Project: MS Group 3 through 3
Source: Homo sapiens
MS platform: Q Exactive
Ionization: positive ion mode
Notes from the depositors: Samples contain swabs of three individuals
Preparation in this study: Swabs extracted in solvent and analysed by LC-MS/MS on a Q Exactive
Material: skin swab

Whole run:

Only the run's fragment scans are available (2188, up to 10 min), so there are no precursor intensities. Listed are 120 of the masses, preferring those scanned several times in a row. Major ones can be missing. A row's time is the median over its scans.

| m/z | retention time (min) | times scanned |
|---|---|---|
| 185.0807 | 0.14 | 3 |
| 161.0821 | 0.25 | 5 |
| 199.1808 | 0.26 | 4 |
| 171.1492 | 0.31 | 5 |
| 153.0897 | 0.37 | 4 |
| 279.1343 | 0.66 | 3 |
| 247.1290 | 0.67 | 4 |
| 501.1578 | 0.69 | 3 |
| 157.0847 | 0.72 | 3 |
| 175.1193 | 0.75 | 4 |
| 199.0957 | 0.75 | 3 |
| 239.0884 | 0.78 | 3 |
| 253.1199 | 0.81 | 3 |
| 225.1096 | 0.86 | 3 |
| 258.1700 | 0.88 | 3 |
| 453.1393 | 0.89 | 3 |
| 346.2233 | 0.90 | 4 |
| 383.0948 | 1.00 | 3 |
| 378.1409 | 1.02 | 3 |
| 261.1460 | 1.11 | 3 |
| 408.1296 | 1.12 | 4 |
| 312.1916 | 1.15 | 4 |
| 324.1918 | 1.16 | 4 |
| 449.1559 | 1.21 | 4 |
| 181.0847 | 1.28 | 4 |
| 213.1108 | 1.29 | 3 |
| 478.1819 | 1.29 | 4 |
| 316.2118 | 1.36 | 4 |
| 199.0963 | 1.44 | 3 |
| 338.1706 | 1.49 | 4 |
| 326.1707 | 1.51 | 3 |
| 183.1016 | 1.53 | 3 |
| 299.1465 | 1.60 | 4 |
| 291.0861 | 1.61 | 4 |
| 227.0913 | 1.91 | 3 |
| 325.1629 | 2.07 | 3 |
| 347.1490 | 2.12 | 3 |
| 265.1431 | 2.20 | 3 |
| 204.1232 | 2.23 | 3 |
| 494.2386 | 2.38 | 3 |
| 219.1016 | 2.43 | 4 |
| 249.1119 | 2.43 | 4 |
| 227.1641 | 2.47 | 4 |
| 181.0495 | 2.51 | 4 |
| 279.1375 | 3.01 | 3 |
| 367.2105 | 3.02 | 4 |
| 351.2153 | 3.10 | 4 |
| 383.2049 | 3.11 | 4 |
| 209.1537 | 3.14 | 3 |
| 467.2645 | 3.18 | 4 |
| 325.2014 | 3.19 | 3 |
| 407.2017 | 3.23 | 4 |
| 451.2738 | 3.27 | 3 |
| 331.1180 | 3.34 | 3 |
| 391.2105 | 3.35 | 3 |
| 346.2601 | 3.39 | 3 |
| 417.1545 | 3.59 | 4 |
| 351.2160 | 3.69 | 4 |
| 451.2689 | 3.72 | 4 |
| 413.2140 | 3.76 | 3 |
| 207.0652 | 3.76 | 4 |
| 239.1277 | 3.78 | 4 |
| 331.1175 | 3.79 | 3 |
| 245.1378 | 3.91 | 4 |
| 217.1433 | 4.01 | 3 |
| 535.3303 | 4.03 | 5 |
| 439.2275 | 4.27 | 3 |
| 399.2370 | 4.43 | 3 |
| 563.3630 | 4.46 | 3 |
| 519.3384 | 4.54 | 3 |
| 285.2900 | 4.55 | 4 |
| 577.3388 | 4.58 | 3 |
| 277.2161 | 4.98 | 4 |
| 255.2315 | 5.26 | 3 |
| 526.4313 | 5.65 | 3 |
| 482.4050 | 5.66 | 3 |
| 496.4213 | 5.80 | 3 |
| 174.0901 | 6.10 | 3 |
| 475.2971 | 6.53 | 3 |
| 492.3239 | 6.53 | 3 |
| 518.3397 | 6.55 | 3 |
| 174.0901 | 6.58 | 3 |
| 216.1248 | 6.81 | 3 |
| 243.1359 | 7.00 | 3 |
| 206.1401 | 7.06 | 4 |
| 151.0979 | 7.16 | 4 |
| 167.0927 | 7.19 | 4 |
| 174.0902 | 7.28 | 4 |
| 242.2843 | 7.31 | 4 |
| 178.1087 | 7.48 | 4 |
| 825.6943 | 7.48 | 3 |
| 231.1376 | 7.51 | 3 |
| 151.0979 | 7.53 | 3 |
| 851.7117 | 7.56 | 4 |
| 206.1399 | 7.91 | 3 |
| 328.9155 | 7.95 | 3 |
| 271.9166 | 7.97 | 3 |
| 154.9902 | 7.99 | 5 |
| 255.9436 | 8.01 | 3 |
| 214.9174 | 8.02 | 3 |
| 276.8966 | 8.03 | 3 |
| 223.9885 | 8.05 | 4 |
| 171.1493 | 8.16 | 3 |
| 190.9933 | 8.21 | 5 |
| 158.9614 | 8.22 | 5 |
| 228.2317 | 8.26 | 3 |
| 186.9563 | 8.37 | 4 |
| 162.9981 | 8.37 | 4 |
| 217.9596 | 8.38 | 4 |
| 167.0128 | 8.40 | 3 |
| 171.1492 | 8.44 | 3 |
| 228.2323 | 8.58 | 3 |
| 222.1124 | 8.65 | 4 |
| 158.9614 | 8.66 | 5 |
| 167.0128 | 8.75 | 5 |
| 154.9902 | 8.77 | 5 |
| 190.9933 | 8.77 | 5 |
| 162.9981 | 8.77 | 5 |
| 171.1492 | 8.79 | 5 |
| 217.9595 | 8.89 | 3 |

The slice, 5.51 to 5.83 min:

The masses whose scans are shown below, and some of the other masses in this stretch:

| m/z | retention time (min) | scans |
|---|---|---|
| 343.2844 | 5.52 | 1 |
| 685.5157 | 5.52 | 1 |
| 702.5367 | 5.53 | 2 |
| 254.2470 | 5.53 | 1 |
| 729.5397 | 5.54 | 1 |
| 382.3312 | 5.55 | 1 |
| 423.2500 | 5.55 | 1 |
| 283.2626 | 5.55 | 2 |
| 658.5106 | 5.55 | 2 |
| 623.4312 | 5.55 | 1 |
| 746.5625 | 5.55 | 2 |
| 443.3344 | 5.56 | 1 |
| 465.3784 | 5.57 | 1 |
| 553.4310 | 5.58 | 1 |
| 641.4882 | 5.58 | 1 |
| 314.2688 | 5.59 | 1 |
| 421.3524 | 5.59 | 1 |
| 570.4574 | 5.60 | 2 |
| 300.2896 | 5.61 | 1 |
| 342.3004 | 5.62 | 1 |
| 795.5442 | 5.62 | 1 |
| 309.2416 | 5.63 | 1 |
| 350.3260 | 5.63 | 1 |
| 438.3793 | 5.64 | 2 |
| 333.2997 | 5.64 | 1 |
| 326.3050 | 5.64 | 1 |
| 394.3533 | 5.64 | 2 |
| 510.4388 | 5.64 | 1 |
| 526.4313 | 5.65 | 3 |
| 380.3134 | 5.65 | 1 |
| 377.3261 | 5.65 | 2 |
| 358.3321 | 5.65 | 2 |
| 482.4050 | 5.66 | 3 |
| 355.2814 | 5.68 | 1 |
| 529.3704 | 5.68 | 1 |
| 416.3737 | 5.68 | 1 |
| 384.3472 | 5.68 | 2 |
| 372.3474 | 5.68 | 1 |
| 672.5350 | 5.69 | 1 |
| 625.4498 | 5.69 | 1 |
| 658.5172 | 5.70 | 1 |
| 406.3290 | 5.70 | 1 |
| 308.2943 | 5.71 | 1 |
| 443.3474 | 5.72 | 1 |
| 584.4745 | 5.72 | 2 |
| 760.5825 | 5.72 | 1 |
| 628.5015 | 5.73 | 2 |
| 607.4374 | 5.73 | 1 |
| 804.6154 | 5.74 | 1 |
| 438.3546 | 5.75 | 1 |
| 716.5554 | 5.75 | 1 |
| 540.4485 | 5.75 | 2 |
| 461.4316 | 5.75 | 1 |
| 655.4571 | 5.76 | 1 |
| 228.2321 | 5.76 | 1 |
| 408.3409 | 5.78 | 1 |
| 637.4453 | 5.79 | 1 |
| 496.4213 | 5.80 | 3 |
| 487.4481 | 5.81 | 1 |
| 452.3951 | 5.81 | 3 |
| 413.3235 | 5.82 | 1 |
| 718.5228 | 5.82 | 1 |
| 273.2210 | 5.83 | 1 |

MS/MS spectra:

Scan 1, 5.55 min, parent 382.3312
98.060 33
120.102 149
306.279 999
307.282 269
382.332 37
Likely formula C23H43NO3 ([M+H]+, ion C23H44NO3+). Class: Fatty Acyls.
Fragment ions: 120.102 = C5H14NO2+ | 306.279 = C20H36NO+ (C3H8O2 lost) | 382.332 = precursor
Ranked candidates for C23H43NO3 [M+H]+: CCCCCC=CCC=CCCCCCCCC(=O)NCCOCCOC (in silico) 21% | other 79%

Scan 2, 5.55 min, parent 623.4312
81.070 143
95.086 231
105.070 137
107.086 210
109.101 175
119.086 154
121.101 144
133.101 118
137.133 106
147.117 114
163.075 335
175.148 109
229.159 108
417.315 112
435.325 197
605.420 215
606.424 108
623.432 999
Ion formula C39H59O6+; adduct and structure open.
Fragment ions: 81.070 = C6H9+ | 95.086 = C7H11+ | 105.070 = C8H9+ | 107.086 = C8H11+ | 109.101 = C8H13+ | 119.086 = C9H11+ | 133.101 = C10H13+ | 137.133 = C10H17+ | 147.117 = C11H15+ | 163.075 = C10H11O2+ | 175.148 = C13H19+ | 229.159 = C16H21O+ | 417.315 = C30H41O+ | 435.325 = C30H43O2+ (C9H16O4 lost) | 605.420 = C39H57O5+ (H2O lost) | 623.432 = precursor

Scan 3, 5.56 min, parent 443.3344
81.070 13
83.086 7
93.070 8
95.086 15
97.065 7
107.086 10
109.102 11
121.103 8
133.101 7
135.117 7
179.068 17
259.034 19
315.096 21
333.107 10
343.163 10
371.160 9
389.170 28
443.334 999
Ion formula C23H48NaO6+; adduct and structure open. Another ion of the same compound would help confirm this.

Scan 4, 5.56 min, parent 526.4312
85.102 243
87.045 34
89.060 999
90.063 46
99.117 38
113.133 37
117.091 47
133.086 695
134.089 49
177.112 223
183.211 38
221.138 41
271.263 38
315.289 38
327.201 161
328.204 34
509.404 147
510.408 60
Likely formula C27H56O8 ([M+NH4]+, ion C27H60NO8+).
Fragment ions: 85.102 = C6H13+ | 117.091 = C6H13O2+ | 327.201 = C14H31O8+ (C13H29N lost) | 509.404 = C27H57O8+ (NH3 lost)
Ranked candidates for C27H56O8 [M+NH4]+: CCCCCCCCCCCCCOCCOCCOCCOCCOCCOCCOCCO 19% | CCCCCCCCCCCC(C)OCCOCCOCCOCCOCCOCCOCCO (in silico) 10% | other 71%

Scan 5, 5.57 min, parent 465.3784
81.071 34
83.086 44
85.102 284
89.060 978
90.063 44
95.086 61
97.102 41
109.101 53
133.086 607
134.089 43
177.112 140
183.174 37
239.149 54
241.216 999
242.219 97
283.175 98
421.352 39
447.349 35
Likely formula C25H52O7 ([M+H]+, ion C25H53O7+). Class: Organooxygen compounds.
Fragment ions: 83.086 = C6H11+ | 85.102 = C6H13+ | 95.086 = C7H11+ | 97.102 = C7H13+ | 109.101 = C8H13+ | 239.149 = C10H23O6+ | 241.216 = C15H29O2+ | 283.175 = C12H27O7+ (C13H26 lost)

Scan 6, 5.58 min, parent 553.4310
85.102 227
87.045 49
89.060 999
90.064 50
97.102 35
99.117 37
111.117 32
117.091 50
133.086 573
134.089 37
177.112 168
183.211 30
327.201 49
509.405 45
Likely formula C29H60O9 ([M+H]+, ion C29H61O9+). Class: Organooxygen compounds.
Fragment ions: 85.102 = C6H13+ | 87.045 = C4H7O2+ | 89.060 = C4H9O2+ | 117.091 = C6H13O2+ | 133.086 = C6H13O3+ | 177.112 = C8H17O4+ | 327.201 = C14H31O8+ | 509.405 = C27H57O8+ (C2H4O lost)
Ranked candidates for C29H60O9 [M+H]+: CCCCCCCCCCCCCOCCOCCOCCOCCOCCOCCOCCOCCO 36% | CC(C)CCCCCCCCCCOCCOCCOCCOCCOCCOCCOCCOCCO 5% | other 59%

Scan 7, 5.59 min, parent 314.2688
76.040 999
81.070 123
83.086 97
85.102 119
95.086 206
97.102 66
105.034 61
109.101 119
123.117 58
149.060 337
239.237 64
[M+H]+, C18H35NO3, CCCCCCCCCCCCCCCC(=O)NCC(=O)O, N-palmitoylglycine [level 2] The spectrum does not place double bonds or branches. Class: Organic acids and derivatives > Carboxylic acids and derivatives.
Fragment ions: 76.040 = C2H6NO2+ | 81.070 = C6H9+ | 83.086 = C6H11+ | 85.102 = C6H13+ | 95.086 = C7H11+ | 97.102 = C7H13+ | 109.101 = C8H13+ | 123.117 = C9H15+ (C9H21NO3 lost) | 239.237 = C16H31O+ (C2H5NO2 lost)

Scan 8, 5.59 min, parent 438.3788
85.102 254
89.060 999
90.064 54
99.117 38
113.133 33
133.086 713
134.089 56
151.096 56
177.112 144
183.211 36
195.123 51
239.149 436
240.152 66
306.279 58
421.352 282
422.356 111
Likely formula C23H48O6 ([M+NH4]+, ion C23H52NO6+). Class: Organooxygen compounds.
Fragment ions: 85.102 = C6H13+ | 151.096 = C6H15O4+ | 195.123 = C8H19O5+ | 239.149 = C10H23O6+ (C13H29N lost) | 306.279 = C20H36NO+ | 421.352 = C23H49O6+ (NH3 lost)

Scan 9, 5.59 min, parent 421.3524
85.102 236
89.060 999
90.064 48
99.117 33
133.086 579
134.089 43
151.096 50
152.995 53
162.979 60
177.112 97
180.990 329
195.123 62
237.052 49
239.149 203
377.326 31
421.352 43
Elutes with scan 8, and together they fit one molecule, C23H48O6, as [M+NH4]+ there and [M+H]+ here. That would make the ion C23H49O6+.
Fragment ions: 85.102 = C6H13+ | 151.096 = C6H15O4+ | 195.123 = C8H19O5+ | 239.149 = C10H23O6+ (C13H26 lost) | 421.352 = precursor

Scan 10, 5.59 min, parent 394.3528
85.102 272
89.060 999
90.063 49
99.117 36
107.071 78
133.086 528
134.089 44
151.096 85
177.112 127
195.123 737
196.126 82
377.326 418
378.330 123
Likely formula C21H44O5 ([M+NH4]+, ion C21H48NO5+). Class: Organooxygen compounds.
Fragment ions: 85.102 = C6H13+ | 107.071 = C4H11O3+ | 151.096 = C6H15O4+ | 195.123 = C8H19O5+ (C13H29N lost) | 377.326 = C21H45O5+ (NH3 lost)

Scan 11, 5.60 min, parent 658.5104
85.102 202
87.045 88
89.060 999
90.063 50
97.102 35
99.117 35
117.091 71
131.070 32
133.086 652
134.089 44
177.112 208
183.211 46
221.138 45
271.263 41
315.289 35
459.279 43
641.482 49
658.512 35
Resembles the [M+NH4]+ spectrum of Polidocanol (CCCCCCCCCCCCOCCOCCOCCOCCOCCOCCOCCOCCOCCO, m/z 600.4681); the precursor differs by +C3H6O. That gives C33H68O11 ([M+NH4]+). The link is tentative.
Fragment ions: 85.102 = C6H13+ | 87.045 = C4H7O2+ | 89.060 = C4H9O2+ | 97.102 = C7H13+ | 99.117 = C7H15+ | 117.091 = C6H13O2+ | 131.070 = C6H11O3+ | 133.086 = C6H13O3+ | 177.112 = C8H17O4+ | 221.138 = C10H21O5+ | 271.263 = C17H35O2+ | 315.289 = C19H39O3+ | 641.482 = C33H69O11+ (NH3 lost) | 658.512 = precursor

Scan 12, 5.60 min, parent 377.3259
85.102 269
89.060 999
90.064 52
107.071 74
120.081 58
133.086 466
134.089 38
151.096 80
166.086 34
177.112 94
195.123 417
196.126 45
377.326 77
Elutes with scan 10, and the two masses fit one molecule, C21H44O5, as [M+NH4]+ there and [M+H]+ here. So this ion is probably C21H45O5+.
Fragment ions: 85.102 = C6H13+ | 107.071 = C4H11O3+ | 151.096 = C6H15O4+ | 195.123 = C8H19O5+ (C13H26 lost) | 377.326 = precursor

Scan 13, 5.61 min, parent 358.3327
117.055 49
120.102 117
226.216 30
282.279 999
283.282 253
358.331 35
Likely formula C21H43NO3 ([M+H]+, ion C21H44NO3+).
Fragment ions: 117.055 = C5H9O3+ | 120.102 = C5H14NO2+ | 282.279 = C18H36NO+ (C3H8O2 lost) | 358.331 = precursor
Ranked candidates for C21H43NO3 [M+H]+: CCCCCCCCCCCCCCCC(=O)NCCOCCOC (in silico) 14% | other 86%

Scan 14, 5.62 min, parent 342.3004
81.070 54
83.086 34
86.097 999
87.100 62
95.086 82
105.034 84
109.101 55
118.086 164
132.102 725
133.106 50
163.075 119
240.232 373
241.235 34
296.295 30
Formula C20H39NO3, ion [M+H]+. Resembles Leu-C14:0 (CCCCCCCCCCCCCC(=O)NC(CC(C)C)C(=O)O) but not peak for peak; possibly an isomer. Chain isomers are possible.
Fragment ions: 81.070 = C6H9+ | 83.086 = C6H11+ | 86.097 = C5H12N+ | 95.086 = C7H11+ | 109.101 = C8H13+ | 132.102 = C6H14NO2+

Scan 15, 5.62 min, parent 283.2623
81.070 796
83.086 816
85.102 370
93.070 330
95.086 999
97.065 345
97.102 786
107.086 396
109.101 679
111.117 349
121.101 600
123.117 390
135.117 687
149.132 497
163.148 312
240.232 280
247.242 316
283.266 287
Tentative: FA 18:1 (C18H34O2, [M+H]+). The chain is known only by its carbons and double bonds.
Fragment ions: 81.070 = C6H9+ | 83.086 = C6H11+ | 85.102 = C6H13+ (C12H22O2 lost) | 93.070 = C7H9+ | 95.086 = C7H11+ (C11H24O2 lost) | 97.065 = C6H9O+ (C12H26O lost) | 97.102 = C7H13+ (C11H22O2 lost) | 107.086 = C8H11+ | 109.101 = C8H13+ (C10H22O2 lost) | 111.117 = C8H15+ (C10H20O2 lost) | 123.117 = C9H15+ (C9H20O2 lost) | 135.117 = C10H15+ | 149.132 = C11H17+ | 247.242 = C18H31+ (2 H2O lost) | 283.266 = precursor

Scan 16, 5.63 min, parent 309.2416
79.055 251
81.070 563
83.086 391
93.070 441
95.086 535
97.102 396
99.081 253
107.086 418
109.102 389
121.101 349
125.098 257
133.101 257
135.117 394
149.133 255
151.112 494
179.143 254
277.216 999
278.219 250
Likely the lipid FA 18:3;O methyl ester (C19H32O3, [M+H]+).
Fragment ions: 79.055 = C6H7+ | 81.070 = C6H9+ | 83.086 = C6H11+ | 93.070 = C7H9+ | 95.086 = C7H11+ | 97.102 = C7H13+ | 99.081 = C6H11O+ | 107.086 = C8H11+ | 109.102 = C8H13+ | 133.101 = C10H13+ (C9H20O3 lost) | 135.117 = C10H15+ (C9H18O3 lost) | 149.133 = C11H17+ (C8H16O3 lost) | 151.112 = C10H15O+ (C9H18O2 lost) | 179.143 = C12H19O+ (C7H14O2 lost) | 277.216 = C18H29O2+ (CH4O lost)

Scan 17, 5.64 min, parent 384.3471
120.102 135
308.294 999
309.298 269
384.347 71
Likely formula C23H45NO3 ([M+H]+, ion C23H46NO3+).
Fragment ions: 120.102 = C5H14NO2+ | 308.294 = C20H38NO+ (C3H8O2 lost) | 384.347 = precursor
Ranked candidates for C23H45NO3 [M+H]+: CCCCCCCCC=CCCCCCCCC(=O)NCCOCCOC (in silico) 14% | other 86%

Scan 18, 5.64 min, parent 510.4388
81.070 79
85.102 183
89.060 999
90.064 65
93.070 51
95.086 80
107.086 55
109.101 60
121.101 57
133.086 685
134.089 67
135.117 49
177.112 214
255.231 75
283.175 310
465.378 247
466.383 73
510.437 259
Best ion formula, uncertain: C27H60NO7+. This scan alone may not settle the call.
Fragment ions: 81.070 = C6H9+ | 85.102 = C6H13+ | 93.070 = C7H9+ | 95.086 = C7H11+ | 107.086 = C8H11+ | 109.101 = C8H13+ | 135.117 = C10H15+ | 255.231 = C16H31O2+ | 283.175 = C12H27O7+ | 465.378 = C25H53O7+ (C2H7N lost) | 510.437 = precursor
Ranked candidates for C27H56O7 [M+NH4]+: CCCCCCCCCCCCCCCOCCOCCOCCOCCOCCOCCO 27% | other 73%

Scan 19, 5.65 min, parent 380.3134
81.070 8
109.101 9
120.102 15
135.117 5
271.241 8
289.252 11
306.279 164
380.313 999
Elutes with scan 13, and the two masses fit one molecule, C21H43NO3, as [M+H]+ there and [M+Na]+ here. The ion is then C21H43NNaO3+.
Fragment ions: 81.070 = C6H9+ | 109.101 = C8H13+ | 120.102 = C5H14NO2+ | 271.241 = C20H31+ | 289.252 = C20H33O+ | 306.279 = C20H36NO+ | 380.313 = precursor

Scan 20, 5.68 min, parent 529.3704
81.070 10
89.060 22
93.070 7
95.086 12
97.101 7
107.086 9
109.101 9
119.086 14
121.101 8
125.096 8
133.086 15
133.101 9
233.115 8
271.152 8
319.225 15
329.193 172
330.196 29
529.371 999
By mass alone: 133.101 C10H13+, 133.086 C6H13O3+, 119.086 C9H11+, 107.086 C8H11+, 95.086 C7H11+, 89.060 C4H9O2+, 81.070 C6H9+.

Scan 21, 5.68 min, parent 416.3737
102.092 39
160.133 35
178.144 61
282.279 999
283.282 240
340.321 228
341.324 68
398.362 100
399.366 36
Tentatively N-[2-[2-(2-hydroxypropoxy)propoxy]ethyl]hexadecanamide, CCCCCCCCCCCCCCCC(=O)NCCOCC(C)OCC(C)O or a related isomer (C24H49NO4, [M+H]+). Class: Fatty Acyls.
Fragment ions: 178.144 = C8H20NO3+ | 282.279 = C18H36NO+ (C6H14O3 lost) | 340.321 = C21H42NO2+ (C3H8O2 lost) | 398.362 = C24H48NO3+ (H2O lost)

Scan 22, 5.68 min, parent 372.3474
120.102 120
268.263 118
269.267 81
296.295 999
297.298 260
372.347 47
Ion formula C22H46NO3+; adduct and structure open.
Fragment ions: 120.102 = C5H14NO2+ | 268.263 = C17H34NO+ (C5H12O2 lost) | 296.295 = C19H38NO+ (C3H8O2 lost) | 372.347 = precursor

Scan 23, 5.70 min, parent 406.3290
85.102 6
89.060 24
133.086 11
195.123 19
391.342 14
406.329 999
Elutes with scan 17, and together they fit one molecule, C23H45NO3, as [M+H]+ there and [M+Na]+ here. The ion is then C23H45NNaO3+.
Fragment ions: 85.102 = C6H13+ | 406.329 = precursor

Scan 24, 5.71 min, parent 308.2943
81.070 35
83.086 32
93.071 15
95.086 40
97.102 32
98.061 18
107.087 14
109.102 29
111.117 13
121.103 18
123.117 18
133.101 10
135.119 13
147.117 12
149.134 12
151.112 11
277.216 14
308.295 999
Ion formula C20H38NO+; adduct and structure open.
Fragment ions: 81.070 = C6H9+ | 83.086 = C6H11+ | 95.086 = C7H11+ | 97.102 = C7H13+ | 98.061 = C5H8NO+ | 109.102 = C8H13+ (C12H25NO lost) | 111.117 = C8H15+ (C12H23NO lost) | 123.117 = C9H15+ (C11H23NO lost) | 133.101 = C10H13+ | 147.117 = C11H15+ | 151.112 = C10H15O+ (C10H23N lost) | 308.295 = precursor

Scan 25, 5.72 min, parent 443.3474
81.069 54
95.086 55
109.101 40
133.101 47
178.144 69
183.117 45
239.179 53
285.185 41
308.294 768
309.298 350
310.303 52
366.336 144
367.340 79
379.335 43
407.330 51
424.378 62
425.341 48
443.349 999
By mass alone: 133.101 C10H13+, 109.101 C8H13+, 95.086 C7H11+, 81.069 C6H9+.

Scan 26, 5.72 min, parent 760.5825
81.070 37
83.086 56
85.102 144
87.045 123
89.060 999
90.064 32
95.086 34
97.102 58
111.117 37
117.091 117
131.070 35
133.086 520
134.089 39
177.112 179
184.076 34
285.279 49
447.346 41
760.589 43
By mass alone: 133.086 C6H13O3+, 117.091 C6H13O2+, 97.102 C7H13+, 89.060 C4H9O2+, 87.045 C4H7O2+, 85.102 C6H13+, 83.086 C6H11+. Often a marker: 133.086 (polyethylene glycol unit), 89.060 (polyethylene glycol unit); isomers are possible.

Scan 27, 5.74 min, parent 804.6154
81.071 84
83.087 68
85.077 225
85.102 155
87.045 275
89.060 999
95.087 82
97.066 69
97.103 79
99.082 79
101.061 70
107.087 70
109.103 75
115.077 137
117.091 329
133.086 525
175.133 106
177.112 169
By mass alone: 133.086 C6H13O3+, 117.091 C6H13O2+, 89.060 C4H9O2+, 87.045 C4H7O2+, 85.102 C6H13+, 85.077 C4H9N2+. Often a marker: 133.086 (polyethylene glycol unit), 89.060 (polyethylene glycol unit); isomers are possible.

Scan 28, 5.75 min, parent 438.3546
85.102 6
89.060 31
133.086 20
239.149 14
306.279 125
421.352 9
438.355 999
Comes out with scan 21, and the two masses fit one molecule, C24H49NO4, as [M+H]+ there and [M+Na]+ here. So this ion is probably C24H49NNaO4+.

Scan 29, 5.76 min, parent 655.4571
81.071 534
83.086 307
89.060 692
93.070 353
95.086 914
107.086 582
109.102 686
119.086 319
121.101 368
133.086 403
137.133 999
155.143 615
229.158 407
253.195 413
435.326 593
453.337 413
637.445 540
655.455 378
Best ion formula, uncertain: C40H63O7+.
Fragment ions: 81.071 = C6H9+ | 83.086 = C6H11+ | 93.070 = C7H9+ | 95.086 = C7H11+ | 107.086 = C8H11+ | 109.102 = C8H13+ | 119.086 = C9H11+ | 137.133 = C10H17+ | 155.143 = C10H19O+ | 229.158 = C16H21O+ | 253.195 = C19H25+ | 435.326 = C30H43O2+ | 453.337 = C30H45O3+ | 637.445 = C40H61O6+ (H2O lost) | 655.455 = precursor

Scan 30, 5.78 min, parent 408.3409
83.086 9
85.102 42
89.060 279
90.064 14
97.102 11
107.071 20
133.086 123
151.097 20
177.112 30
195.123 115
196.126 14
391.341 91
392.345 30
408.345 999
By mass alone: 133.086 C6H13O3+, 107.071 C4H11O3+, 89.060 C4H9O2+, 85.102 C6H13+. Often a marker: 133.086 (polyethylene glycol unit), 89.060 (polyethylene glycol unit); isomers are possible.

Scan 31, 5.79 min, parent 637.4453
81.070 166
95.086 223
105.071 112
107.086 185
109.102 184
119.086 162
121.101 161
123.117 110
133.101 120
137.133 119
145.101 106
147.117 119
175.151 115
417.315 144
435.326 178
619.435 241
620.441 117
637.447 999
Best ion formula, uncertain: C40H61O6+.
Fragment ions: 81.070 = C6H9+ | 95.086 = C7H11+ | 107.086 = C8H11+ | 109.102 = C8H13+ | 119.086 = C9H11+ | 123.117 = C9H15+ | 133.101 = C10H13+ | 137.133 = C10H17+ | 145.101 = C11H13+ | 147.117 = C11H15+ | 417.315 = C30H41O+ | 435.326 = C30H43O2+ | 619.435 = C40H59O5+ (H2O lost) | 637.447 = precursor

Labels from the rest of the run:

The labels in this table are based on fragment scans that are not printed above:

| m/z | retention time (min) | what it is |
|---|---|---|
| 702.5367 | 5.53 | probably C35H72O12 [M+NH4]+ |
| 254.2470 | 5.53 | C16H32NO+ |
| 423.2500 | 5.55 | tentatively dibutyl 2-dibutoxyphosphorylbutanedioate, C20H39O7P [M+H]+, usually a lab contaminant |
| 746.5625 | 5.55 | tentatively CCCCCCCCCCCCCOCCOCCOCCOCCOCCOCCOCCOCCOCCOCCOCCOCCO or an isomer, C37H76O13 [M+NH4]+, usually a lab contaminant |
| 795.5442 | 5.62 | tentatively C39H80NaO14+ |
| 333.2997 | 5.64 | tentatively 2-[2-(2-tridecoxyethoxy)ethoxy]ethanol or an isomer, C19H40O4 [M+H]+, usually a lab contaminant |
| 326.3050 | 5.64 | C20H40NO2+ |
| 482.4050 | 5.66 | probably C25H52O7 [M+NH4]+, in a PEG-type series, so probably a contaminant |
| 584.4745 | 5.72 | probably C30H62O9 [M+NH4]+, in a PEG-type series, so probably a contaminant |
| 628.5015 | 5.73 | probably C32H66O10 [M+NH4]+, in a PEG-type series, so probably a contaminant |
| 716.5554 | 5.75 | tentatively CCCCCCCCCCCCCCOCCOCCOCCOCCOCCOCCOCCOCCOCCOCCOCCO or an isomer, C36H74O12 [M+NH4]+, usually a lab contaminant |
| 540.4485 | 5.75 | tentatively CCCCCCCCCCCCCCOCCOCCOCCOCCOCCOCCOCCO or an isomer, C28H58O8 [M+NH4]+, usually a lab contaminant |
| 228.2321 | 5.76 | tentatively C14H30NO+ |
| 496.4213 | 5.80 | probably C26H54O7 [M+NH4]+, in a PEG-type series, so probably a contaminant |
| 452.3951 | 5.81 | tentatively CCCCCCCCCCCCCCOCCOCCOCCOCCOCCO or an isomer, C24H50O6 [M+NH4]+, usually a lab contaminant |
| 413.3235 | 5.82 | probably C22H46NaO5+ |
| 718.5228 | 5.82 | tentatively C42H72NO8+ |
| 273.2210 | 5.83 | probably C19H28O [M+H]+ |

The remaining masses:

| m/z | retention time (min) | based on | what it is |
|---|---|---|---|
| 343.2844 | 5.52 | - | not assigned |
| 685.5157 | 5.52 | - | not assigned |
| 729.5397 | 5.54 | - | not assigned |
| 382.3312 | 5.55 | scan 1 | probably C23H43NO3 [M+H]+ |
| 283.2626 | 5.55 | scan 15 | tentatively FA 18:1 or an isomer, C18H34O2 [M+H]+ |
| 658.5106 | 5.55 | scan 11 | probably C33H68O11 [M+NH4]+ |
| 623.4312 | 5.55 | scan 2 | C39H59O6+ |
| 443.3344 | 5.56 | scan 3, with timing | probably [M+Na]+ of the molecule that gives 421.3524 (C23H48O6) |
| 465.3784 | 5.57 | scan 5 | probably C25H52O7 [M+H]+ |
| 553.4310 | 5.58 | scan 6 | probably C29H60O9 [M+H]+ |
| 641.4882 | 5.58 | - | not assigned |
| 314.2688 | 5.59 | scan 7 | putatively N-palmitoylglycine or an isomer, C18H35NO3 [M+H]+ |
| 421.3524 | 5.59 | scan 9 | probably C23H48O6 [M+H]+ |
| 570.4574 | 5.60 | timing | probably [M+NH4]+ of the molecule that gives 553.4310 (C29H60O9) |
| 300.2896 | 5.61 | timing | probably [M+NH4]+ of the molecule that gives 283.2626 (tentatively FA 18:1 or an isomer) |
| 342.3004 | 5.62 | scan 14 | tentatively Leu-C14:0 or an isomer, C20H39NO3 [M+H]+ |
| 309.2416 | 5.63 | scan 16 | likely FA 18:3;O methyl ester, C19H32O3 [M+H]+ |
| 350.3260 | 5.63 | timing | probably [M+NH4]+ of the molecule that gives 333.2997 (tentatively 2-[2-(2-tridecoxyethoxy)ethoxy]ethanol or an isomer), usually a lab contaminant |
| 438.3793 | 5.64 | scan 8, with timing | probably [M+NH4]+ of the molecule that gives 421.3524 (C23H48O6) |
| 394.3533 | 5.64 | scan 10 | probably C21H44O5 [M+NH4]+, in a PEG-type series, so probably a contaminant |
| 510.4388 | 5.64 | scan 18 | tentatively C27H60NO7+ |
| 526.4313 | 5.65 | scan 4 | probably C27H56O8 [M+NH4]+, in a PEG-type series, so probably a contaminant |
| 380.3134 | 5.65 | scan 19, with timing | probably [M+Na]+ of the molecule that gives 358.3321 (C21H43NO3) |
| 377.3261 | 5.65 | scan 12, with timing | probably [M+H]+ of the molecule that gives 394.3533 (C21H44O5), in a PEG-type series, so probably a contaminant |
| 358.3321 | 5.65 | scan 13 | probably C21H43NO3 [M+H]+ |
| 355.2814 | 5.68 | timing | probably [M+Na]+ of the molecule that gives 333.2997 (tentatively 2-[2-(2-tridecoxyethoxy)ethoxy]ethanol or an isomer), usually a lab contaminant |
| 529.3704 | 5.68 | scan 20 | not assigned |
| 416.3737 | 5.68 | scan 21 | tentatively N-[2-[2-(2-hydroxypropoxy)propoxy]ethyl]hexadecanamide or an isomer, C24H49NO4 [M+H]+ |
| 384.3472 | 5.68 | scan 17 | probably C23H45NO3 [M+H]+ |
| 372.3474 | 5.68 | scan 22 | C22H46NO3+ |
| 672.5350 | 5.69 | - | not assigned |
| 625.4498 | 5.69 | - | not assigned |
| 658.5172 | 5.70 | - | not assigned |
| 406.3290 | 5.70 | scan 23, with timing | probably [M+Na]+ of the molecule that gives 384.3472 (C23H45NO3) |
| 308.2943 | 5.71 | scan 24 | C20H38NO+ |
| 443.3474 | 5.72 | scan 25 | not assigned |
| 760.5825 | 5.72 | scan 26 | not assigned |
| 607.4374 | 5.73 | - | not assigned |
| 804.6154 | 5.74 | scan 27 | not assigned |
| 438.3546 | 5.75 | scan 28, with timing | probably [M+Na]+ of the molecule that gives 416.3737 (C24H49NO4) |
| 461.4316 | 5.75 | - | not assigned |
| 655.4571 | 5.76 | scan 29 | tentatively C40H63O7+ |
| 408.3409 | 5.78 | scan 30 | not assigned |
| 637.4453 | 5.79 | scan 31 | tentatively C40H61O6+ |
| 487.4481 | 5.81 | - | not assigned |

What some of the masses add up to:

- At 5.55 min, 2 masses probably come from one molecule, tentatively FA 18:1 or an isomer (C18H34O2): 283.2626 [M+H]+ and 300.2896 [M+NH4]+.
- At 5.58 min, 2 masses probably come from one molecule, C29H60O9: 553.4310 [M+H]+ and 570.4574 [M+NH4]+.
- At 5.59 min, 3 masses probably come from one molecule, C23H48O6: 421.3524 [M+H]+, 443.3344 [M+Na]+ and 438.3793 [M+NH4]+.
- At 5.64 min, 3 masses probably come from one molecule, tentatively 2-[2-(2-tridecoxyethoxy)ethoxy]ethanol or an isomer (C19H40O4), usually a lab contaminant: 333.2997 [M+H]+, 355.2814 [M+Na]+ and 350.3260 [M+NH4]+.
- At 5.64 min, 2 masses probably come from one molecule, C21H44O5, in a PEG-type series, so probably a contaminant: 394.3533 [M+NH4]+ and 377.3261 [M+H]+.
- At 5.65 min, 2 masses probably come from one molecule, C21H43NO3: 358.3321 [M+H]+ and 380.3134 [M+Na]+.
- At 5.68 min, 2 masses probably come from one molecule, tentatively N-[2-[2-(2-hydroxypropoxy)propoxy]ethyl]hexadecanamide or an isomer (C24H49NO4): 416.3737 [M+H]+ and 438.3546 [M+Na]+.
- At 5.68 min, 2 masses probably come from one molecule, C23H45NO3: 384.3472 [M+H]+ and 406.3290 [M+Na]+.